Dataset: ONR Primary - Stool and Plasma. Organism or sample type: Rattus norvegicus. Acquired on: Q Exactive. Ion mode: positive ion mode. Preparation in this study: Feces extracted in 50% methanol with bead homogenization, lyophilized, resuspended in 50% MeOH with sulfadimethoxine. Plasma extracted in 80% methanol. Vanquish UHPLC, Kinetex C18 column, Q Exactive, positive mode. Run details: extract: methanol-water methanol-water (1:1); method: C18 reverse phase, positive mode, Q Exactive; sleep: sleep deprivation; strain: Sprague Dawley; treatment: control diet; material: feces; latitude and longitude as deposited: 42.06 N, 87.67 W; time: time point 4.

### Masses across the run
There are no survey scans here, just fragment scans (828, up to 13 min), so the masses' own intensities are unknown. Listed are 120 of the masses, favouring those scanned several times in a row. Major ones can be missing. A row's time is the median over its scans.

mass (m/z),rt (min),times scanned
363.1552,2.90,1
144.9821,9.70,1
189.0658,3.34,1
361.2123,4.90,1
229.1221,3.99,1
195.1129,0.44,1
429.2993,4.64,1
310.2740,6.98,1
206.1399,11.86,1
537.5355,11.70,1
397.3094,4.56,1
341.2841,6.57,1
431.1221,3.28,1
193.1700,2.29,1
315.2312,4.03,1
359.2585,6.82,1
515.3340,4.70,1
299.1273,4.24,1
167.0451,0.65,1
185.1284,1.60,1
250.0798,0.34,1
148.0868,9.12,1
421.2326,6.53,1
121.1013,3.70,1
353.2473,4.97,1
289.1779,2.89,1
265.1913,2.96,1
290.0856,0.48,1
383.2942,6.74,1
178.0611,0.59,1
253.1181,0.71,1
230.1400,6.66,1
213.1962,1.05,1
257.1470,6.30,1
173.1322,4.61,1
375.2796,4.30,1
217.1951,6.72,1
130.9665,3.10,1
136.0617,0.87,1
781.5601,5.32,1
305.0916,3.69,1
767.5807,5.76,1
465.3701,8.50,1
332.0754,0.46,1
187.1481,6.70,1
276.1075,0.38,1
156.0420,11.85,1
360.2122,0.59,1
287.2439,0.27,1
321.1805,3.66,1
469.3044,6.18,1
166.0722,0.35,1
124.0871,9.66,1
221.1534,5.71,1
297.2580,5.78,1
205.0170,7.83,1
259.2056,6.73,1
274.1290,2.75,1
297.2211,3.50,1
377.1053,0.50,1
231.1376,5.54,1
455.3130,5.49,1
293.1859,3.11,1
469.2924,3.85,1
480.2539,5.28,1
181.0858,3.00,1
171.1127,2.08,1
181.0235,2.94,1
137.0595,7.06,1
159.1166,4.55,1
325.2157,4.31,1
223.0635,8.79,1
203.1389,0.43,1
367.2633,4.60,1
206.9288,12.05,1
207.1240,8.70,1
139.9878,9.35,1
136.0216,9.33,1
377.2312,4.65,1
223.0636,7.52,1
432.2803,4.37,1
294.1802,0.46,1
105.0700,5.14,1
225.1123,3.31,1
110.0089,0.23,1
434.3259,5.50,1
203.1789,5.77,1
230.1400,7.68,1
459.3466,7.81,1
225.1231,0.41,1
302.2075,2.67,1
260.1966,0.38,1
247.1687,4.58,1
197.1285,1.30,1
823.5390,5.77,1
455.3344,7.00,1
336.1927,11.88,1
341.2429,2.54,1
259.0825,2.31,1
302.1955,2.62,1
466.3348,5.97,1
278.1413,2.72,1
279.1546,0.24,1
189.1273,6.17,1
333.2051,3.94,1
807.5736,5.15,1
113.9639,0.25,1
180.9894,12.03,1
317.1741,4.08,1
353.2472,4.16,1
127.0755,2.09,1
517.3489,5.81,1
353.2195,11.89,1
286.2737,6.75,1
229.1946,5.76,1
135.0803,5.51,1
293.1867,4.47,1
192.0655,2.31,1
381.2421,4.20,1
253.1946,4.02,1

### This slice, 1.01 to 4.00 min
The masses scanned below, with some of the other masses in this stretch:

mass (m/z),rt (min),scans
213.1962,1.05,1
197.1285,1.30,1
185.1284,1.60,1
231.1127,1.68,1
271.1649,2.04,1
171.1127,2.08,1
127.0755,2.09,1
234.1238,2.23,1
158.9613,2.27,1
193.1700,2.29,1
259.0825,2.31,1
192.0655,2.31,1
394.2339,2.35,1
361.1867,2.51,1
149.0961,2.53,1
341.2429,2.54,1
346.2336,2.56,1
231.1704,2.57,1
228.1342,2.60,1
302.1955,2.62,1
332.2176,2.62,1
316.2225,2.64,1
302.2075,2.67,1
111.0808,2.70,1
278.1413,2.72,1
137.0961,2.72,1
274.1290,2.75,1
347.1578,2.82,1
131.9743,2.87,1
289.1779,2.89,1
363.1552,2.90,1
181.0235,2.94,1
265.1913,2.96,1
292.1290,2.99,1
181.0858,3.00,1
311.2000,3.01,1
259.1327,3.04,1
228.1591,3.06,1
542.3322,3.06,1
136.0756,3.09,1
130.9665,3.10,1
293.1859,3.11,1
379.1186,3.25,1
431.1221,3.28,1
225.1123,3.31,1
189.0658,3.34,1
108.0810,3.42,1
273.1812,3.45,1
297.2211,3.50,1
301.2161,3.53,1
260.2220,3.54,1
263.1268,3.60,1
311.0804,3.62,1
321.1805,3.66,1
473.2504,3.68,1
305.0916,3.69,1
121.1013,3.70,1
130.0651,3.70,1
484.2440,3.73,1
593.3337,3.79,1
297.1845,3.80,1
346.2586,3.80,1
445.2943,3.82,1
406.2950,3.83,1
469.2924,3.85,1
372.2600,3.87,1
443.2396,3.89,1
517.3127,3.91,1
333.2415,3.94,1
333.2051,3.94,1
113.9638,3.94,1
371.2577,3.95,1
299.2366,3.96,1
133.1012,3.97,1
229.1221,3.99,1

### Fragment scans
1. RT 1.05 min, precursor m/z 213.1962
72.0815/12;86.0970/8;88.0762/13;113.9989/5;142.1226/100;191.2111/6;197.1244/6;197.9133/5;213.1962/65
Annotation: Ion C12H25N2O+, likely [M+H]+ of C12H24N2O; structure open. Confidence 0.71.
Assigned peaks:
- 72.0815: C4H10N+
- 86.0970: C5H12N+
- 88.0762: C4H10NO+
- 142.1226: C8H16NO+
- 213.1962: C12H25N2O+ precursor

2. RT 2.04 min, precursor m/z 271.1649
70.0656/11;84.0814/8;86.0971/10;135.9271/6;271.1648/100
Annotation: Best ion formula, uncertain: C13H23N2O4+. Confidence 0.88.
Assigned peaks:
- 70.0656: C4H8N+
- 84.0814: C5H10N+
- 86.0971: C5H12N+
- 271.1648: C13H23N2O4+ precursor

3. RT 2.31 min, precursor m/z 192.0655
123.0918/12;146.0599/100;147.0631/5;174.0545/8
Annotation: Likely (2-oxo-2,3-dihydro-1H-indol-3-yl)acetic acid, O=C(O)CC1C(O)=Nc2ccccc21 (C10H9NO3, [M+H]+). Confidence 0.76. Likely class: Indoles and derivatives.
Possible structures for C10H9NO3 [M+H]+ (probability):
- (2-oxo-2,3-dihydro-1H-indol-3-yl)acetic acid, O=C(O)CC1C(O)=Nc2ccccc21, p=76%
- 4-hydroxy-1,2-dihydroquinoline-2-carboxylic acid, O=C(O)C1C=C(O)c2ccccc2N1, p=3%
- not listed, p=21%
Assigned peaks:
- 146.0599: C9H8NO+
- 174.0545: C10H8NO2+

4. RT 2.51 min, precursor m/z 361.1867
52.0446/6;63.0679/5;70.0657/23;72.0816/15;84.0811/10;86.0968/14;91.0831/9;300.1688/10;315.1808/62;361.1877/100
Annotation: Best ion formula, uncertain: C18H25N4O4+. Confidence 0.66.
Assigned peaks:
- 70.0657: C4H8N+
- 72.0816: C4H10N+
- 84.0811: C5H10N+
- 86.0968: C5H12N+
- 315.1808: C17H23N4O2+
- 361.1877: C18H25N4O4+ precursor

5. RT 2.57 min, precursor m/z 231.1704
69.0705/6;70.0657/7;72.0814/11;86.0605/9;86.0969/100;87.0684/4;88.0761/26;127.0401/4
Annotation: [M+H]+ of C11H22N2O3; a weak lead is H-Ile-Val-OH, CCC(C)C(N)C(=O)NC(C(=O)O)C(C)C or something close to it. Confidence 0.55.
Possible structures for C11H22N2O3 [M+H]+ (probability):
- H-Ile-Val-OH, CCC(C)C(N)C(=O)NC(C(=O)O)C(C)C, p=50%
- Leucylvaline, CC(C)CC(N)C(=O)NC(C(=O)O)C(C)C, p=6%
- not listed, p=44%
Assigned peaks:
- 69.0705: C5H9+
- 70.0657: C4H8N+
- 72.0814: C4H10N+
- 86.0605: C4H8NO+
- 86.0969: C5H12N+
- 88.0761: C4H10NO+
- 127.0401: C6H7O3+

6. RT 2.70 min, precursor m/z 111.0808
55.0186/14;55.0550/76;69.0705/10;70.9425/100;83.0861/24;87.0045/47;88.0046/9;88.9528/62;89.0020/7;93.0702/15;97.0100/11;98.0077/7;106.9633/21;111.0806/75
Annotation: The ion is C7H11O+.

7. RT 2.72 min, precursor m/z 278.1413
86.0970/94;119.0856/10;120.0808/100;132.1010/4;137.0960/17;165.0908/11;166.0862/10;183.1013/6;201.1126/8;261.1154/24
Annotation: Best ion formula, uncertain: C12H24NO4S+. Confidence 0.78.
Assigned peaks:
- 119.0856: C9H11+
- 137.0960: C9H13O+
- 165.0908: C10H13O2+
- 166.0862: C9H12NO2+
- 183.1013: C10H15O3+
- 201.1126: C10H17O4+
- 261.1154: C12H21O4S+

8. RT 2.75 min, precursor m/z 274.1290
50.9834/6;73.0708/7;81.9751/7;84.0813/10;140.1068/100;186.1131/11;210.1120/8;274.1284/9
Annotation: Ranked ion formulas (unconfirmed): C12H20NO6+, score 0.34; C13H24NOS2+, score 0.23. Small ions: 140.1068 C8H14NO+, 84.0813 C5H10N+.

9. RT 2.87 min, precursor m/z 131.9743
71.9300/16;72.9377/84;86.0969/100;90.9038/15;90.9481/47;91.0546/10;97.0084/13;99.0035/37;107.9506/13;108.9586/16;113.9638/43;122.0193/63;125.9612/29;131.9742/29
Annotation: Reads as iron adduct ion (FeC2H6NO2+). Confidence 0.97.

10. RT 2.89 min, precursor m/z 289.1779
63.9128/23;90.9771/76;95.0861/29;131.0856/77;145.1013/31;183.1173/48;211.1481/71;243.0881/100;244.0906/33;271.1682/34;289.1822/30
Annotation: Losses from the precursor: H2O to 271.1682. Small ions: 131.0856 C10H11+, 95.0861 C7H11+.

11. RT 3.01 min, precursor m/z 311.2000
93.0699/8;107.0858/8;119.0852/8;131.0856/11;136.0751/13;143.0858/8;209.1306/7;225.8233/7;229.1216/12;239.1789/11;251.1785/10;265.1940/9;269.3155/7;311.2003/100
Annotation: The ion is C21H27O2+.

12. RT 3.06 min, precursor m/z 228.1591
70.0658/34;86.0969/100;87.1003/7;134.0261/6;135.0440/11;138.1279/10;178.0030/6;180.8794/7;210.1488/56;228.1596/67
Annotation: Best ion formula, uncertain: C12H22NO3+. Confidence 0.76.
Assigned peaks:
- 70.0658: C4H8N+
- 86.0969: C5H12N+
- 138.1279: C9H16N+
- 210.1488: C12H20NO2+
- 228.1596: C12H22NO3+ precursor

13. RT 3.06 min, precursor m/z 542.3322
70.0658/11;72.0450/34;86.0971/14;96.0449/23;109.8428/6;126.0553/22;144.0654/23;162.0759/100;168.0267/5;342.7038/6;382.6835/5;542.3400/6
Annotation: Ranked ion formulas (unconfirmed): C28H48NO9+, score 0.78. Under C28H48NO9+: peaks explained: 162.0759 C6H12NO4+, 144.0654 C6H10NO3+, 126.0553 C6H8NO2+, 96.0449 C5H6NO+, 86.0971 C5H12N+, 72.0450 C3H6NO+, 70.0658 C4H8N+.

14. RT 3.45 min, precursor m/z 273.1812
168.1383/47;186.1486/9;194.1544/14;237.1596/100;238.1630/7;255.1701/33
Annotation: Ion C13H25N2O4+, likely [M+H]+ of C13H24N2O4; structure open. This scan alone may not settle the call. Confidence 0.77.
Assigned peaks:
- 168.1383: C10H18NO+
- 186.1486: C10H20NO2+
- 194.1544: C12H20NO+
- 237.1596: C13H21N2O2+
- 255.1701: C13H23N2O3+

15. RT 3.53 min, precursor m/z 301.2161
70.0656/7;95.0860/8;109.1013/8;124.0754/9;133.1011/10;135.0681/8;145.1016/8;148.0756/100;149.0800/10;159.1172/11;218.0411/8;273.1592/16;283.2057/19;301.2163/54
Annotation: The ion is C20H29O2+. This scan alone may not settle the call. Some main peaks are unassigned, so the spectrum may be mixed.

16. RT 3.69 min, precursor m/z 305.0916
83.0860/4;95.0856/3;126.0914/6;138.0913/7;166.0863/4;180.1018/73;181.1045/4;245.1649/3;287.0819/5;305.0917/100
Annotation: Small ions: 138.0913 C8H12NO+, 126.0914 C7H12NO+, 83.0860 C6H11+.

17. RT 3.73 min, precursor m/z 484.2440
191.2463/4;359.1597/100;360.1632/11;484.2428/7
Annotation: Best ion formula, uncertain: C26H34N3O6+. Confidence 0.65.
Assigned peaks:
- 359.1597: C19H23N2O5+
- 484.2428: C26H34N3O6+ precursor

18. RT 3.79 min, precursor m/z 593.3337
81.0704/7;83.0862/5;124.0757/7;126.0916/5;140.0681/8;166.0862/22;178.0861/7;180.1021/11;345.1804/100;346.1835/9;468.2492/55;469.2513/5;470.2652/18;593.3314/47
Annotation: Tentatively Urobilinogen, CCC1=C(C)C(Cc2[nH]c(Cc3[nH]c(CC4NC(=O)C(C)=C4CC)c(C)c3CCC(=O)O)c(CCC(=O)O)c2C)NC1=O (C33H44N4O6, [M+H]+). Confidence 0.54.
Possible structures for C33H44N4O6 [M+H]+ (probability):
- Urobilinogen, CCC1=C(C)C(Cc2[nH]c(Cc3[nH]c(CC4NC(=O)C(C)=C4CC)c(C)c3CCC(=O)O)c(CCC(=O)O)c2C)NC1=O, p=54%
- not listed, p=46%
Assigned peaks:
- 81.0704: C6H9+
- 83.0862: C6H11+
- 124.0757: C7H10NO+
- 126.0916: C7H12NO+
- 166.0862: C9H12NO2+
- 178.0861: C10H12NO2+
- 180.1021: C10H14NO2+
- 345.1804: C19H25N2O4+
- 468.2492: C26H34N3O5+
- 470.2652: C26H36N3O5+
- 593.3314: C33H45N4O6+ precursor

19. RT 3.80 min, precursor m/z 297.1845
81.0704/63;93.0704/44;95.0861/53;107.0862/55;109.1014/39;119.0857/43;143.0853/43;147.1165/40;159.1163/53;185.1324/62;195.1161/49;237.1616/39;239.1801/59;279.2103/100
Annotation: The ion is C20H25O2+. Confidence 0.96.
Assigned peaks:
- 81.0704: C6H9+
- 93.0704: C7H9+
- 95.0861: C7H11+
- 107.0862: C8H11+
- 109.1014: C8H13+
- 119.0857: C9H11+
- 143.0853: C11H11+
- 147.1165: C11H15+
- 159.1163: C12H15+
- 185.1324: C14H17+
- 195.1161: C15H15+
- 239.1801: C18H23+

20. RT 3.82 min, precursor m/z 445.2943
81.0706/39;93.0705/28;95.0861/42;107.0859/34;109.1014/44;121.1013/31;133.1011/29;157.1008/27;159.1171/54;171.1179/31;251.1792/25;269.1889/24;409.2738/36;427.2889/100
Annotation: The ion is C27H41O5+. Confidence 0.99.
Assigned peaks:
- 81.0706: C6H9+
- 93.0705: C7H9+
- 95.0861: C7H11+
- 107.0859: C8H11+
- 109.1014: C8H13+
- 121.1013: C9H13+
- 133.1011: C10H13+
- 157.1008: C12H13+
- 159.1171: C12H15+
- 171.1179: C13H15+
- 251.1792: C19H23+
- 409.2738: C27H37O3+

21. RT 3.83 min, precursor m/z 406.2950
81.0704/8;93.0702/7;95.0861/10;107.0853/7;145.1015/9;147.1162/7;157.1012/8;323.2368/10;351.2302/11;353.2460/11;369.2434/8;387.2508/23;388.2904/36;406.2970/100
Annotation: Best ion formula, uncertain: C24H40NO4+.

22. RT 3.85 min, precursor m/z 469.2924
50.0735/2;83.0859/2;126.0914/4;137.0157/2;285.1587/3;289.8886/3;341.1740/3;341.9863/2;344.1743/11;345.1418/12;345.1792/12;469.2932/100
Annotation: The ion is C27H42NaO5+. Another ion of the same compound would help confirm this.

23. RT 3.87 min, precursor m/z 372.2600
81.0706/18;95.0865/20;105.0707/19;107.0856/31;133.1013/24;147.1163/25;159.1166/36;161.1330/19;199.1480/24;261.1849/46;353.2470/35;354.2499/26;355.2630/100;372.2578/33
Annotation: Losses from the precursor: H2O to 354.2499. Small ions: 161.1330 C12H17+, 159.1166 C12H15+, 133.1013 C10H13+, 107.0856 C8H11+.

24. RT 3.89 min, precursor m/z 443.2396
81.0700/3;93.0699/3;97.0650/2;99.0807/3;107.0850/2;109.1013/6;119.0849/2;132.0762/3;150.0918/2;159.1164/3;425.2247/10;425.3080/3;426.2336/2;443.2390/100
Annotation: Best ion formula, uncertain: C24H36NaO6+. Confidence 0.56.
Assigned peaks:
- 81.0700: C6H9+
- 93.0699: C7H9+
- 97.0650: C6H9O+
- 99.0807: C6H11O+
- 107.0850: C8H11+
- 109.1013: C8H13+
- 119.0849: C9H11+
- 159.1164: C12H15+
- 443.2390: C24H36NaO6+ precursor

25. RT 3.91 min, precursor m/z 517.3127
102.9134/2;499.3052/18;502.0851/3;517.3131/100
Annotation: Best ion formula, uncertain: C28H46NaO7+. Confidence 0.81.
Possible structures for C28H46O7 [M+Na]+ (probability):
- makisterone B, CC(CO)C(C)CC(O)C(C)(O)C1CCC2(O)C3=CC(=O)C4CC(O)C(O)CC4(C)C3CCC12C, p=12%
- CC(C)(O)CCCC(O)C(C)(O)C1CCC2C3=CC(=O)C4CC(O)C(O)CC4(C)C3C(O)CC21C, p=6%
- COC1CC2C(=O)C=C3C(CCC4(C)C(C(C)(O)C(O)CCC(C)(C)O)CCC34O)C2(C)CC1O, p=5%
- CC(CC(C)(C)O)C(O)C(C)(O)C1CCC2(O)C3=CC(=O)C4CC(O)C(O)CC4(C)C3CCC12C, p=4%
- not listed, p=73%
Assigned peaks:
- 499.3052: C28H44NaO6+
- 517.3131: C28H46NaO7+ precursor

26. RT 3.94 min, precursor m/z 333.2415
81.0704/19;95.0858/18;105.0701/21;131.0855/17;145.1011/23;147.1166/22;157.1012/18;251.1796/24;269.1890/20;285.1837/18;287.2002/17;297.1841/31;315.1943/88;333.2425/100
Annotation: Best ion formula, uncertain: C21H33O3+. This scan alone may not settle the call. Confidence 0.79.
Possible structures (probability):
- Alfaxalone, CC(=O)C1CCC2C3CCC4CC(O)CCC4(C)C3C(=O)CC12C as [M+H]+, p=20%
- Pregnanetriolone, CC(O)C1(O)CCC2C3CCC4CC(O)CCC4(C)C3C(=O)CC21C as [M+H-H2O]+, p=10%
- Tetrahydrocorticosterone, CC12CC(O)C3C(CCC4CC(O)CCC43C)C1CCC2C(=O)CO as [M+H-H2O]+, p=10%
- 21-Hydroxypregnenolone, CC12CCC(O)CC1=CCC1C2CCC2(C)C(C(=O)CO)CCC12 as [M+H]+, p=10%
- not listed, p=50%
Assigned peaks:
- 81.0704: C6H9+
- 95.0858: C7H11+
- 105.0701: C8H9+
- 131.0855: C10H11+
- 145.1011: C11H13+
- 147.1166: C11H15+
- 157.1012: C12H13+
- 251.1796: C19H23+
- 287.2002: C19H27O2+
- 333.2425: C21H33O3+ precursor

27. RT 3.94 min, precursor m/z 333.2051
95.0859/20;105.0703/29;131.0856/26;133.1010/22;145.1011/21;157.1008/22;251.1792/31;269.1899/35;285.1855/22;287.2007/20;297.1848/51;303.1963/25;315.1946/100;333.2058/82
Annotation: Ion C20H29O4+, likely [M+H]+ of C20H28O4; structure open. Confidence 0.75.
Assigned peaks:
- 95.0859: C7H11+
- 105.0703: C8H9+
- 131.0856: C10H11+
- 133.1010: C10H13+
- 145.1011: C11H13+
- 157.1008: C12H13+
- 251.1792: C19H23+
- 269.1899: C19H25O+
- 285.1855: C19H25O2+
- 287.2007: C19H27O2+
- 297.1848: C20H25O2+
- 303.1963: C19H27O3+
- 333.2058: C20H29O4+ precursor

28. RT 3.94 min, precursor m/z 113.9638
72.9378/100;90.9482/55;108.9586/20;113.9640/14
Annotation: Reads as iron adduct ion (FeC2H4NO+). Confidence 0.97.

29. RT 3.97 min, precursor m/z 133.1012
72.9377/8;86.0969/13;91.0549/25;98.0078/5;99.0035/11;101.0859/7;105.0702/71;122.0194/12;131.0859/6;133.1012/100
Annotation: Losses from the precursor: C2H4 to 105.0702, C3H6 to 91.0549. Small ions: 131.0859 C10H11+, 105.0702 C8H9+.

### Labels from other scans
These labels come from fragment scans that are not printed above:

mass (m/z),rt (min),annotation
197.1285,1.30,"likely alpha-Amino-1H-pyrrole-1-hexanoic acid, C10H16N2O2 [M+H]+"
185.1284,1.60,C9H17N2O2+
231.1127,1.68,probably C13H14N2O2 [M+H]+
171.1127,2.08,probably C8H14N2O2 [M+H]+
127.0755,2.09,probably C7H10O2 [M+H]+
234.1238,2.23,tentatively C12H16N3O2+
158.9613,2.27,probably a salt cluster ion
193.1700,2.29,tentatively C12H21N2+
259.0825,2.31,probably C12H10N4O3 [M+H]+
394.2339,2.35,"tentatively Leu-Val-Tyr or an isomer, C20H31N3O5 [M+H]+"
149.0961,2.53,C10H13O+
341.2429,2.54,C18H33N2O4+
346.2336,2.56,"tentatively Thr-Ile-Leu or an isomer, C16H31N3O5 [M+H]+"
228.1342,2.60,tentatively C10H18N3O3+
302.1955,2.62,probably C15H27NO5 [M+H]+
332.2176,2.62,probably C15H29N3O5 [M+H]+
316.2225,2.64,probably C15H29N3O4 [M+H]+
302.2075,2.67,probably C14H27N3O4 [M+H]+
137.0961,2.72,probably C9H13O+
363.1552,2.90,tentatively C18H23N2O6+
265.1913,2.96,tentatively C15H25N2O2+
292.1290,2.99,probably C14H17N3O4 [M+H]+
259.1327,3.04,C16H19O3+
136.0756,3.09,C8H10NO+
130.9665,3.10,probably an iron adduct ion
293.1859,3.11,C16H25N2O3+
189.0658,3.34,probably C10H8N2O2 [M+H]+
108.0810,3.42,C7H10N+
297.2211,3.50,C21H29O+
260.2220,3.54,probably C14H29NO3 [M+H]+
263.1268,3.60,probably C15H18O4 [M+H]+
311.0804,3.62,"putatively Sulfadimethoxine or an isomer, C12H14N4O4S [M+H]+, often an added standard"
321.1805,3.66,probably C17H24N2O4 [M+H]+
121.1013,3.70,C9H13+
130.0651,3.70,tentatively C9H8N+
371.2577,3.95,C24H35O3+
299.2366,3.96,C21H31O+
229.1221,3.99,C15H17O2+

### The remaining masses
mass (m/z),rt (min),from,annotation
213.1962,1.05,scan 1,probably C12H24N2O [M+H]+
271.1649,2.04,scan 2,tentatively C13H23N2O4+
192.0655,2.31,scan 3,"likely (2-oxo-2,3-dihydro-1H-indol-3-yl)acetic acid, C10H9NO3 [M+H]+"
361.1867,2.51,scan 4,tentatively C18H25N4O4+
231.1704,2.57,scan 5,"tentatively H-Ile-Val-OH or an isomer, C11H22N2O3 [M+H]+"
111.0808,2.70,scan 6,probably C7H11O+
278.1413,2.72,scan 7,tentatively C12H24NO4S+
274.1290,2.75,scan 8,unknown
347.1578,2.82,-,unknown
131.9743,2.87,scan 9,probably an iron adduct ion
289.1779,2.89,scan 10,unknown
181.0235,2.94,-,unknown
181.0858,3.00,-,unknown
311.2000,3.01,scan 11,probably C21H27O2+
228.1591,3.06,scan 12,tentatively C12H22NO3+
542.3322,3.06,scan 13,unknown
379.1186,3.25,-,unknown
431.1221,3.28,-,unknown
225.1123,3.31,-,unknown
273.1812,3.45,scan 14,probably C13H24N2O4 [M+H]+
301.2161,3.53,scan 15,probably C20H29O2+ (the spectrum may be mixed)
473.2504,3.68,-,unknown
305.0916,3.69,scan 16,unknown
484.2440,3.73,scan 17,tentatively C26H34N3O6+
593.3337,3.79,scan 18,"tentatively Urobilinogen, C33H44N4O6 [M+H]+"
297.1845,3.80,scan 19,C20H25O2+
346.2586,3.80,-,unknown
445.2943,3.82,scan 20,C27H41O5+
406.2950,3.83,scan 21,tentatively C24H40NO4+
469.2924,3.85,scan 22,probably C27H42NaO5+
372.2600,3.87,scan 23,unknown
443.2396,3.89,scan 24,tentatively C24H36NaO6+
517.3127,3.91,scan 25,tentatively C28H46NaO7+
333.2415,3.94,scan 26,tentatively C21H33O3+
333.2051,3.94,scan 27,probably C20H28O4 [M+H]+
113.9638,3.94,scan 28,probably an iron adduct ion
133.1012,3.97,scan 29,unknown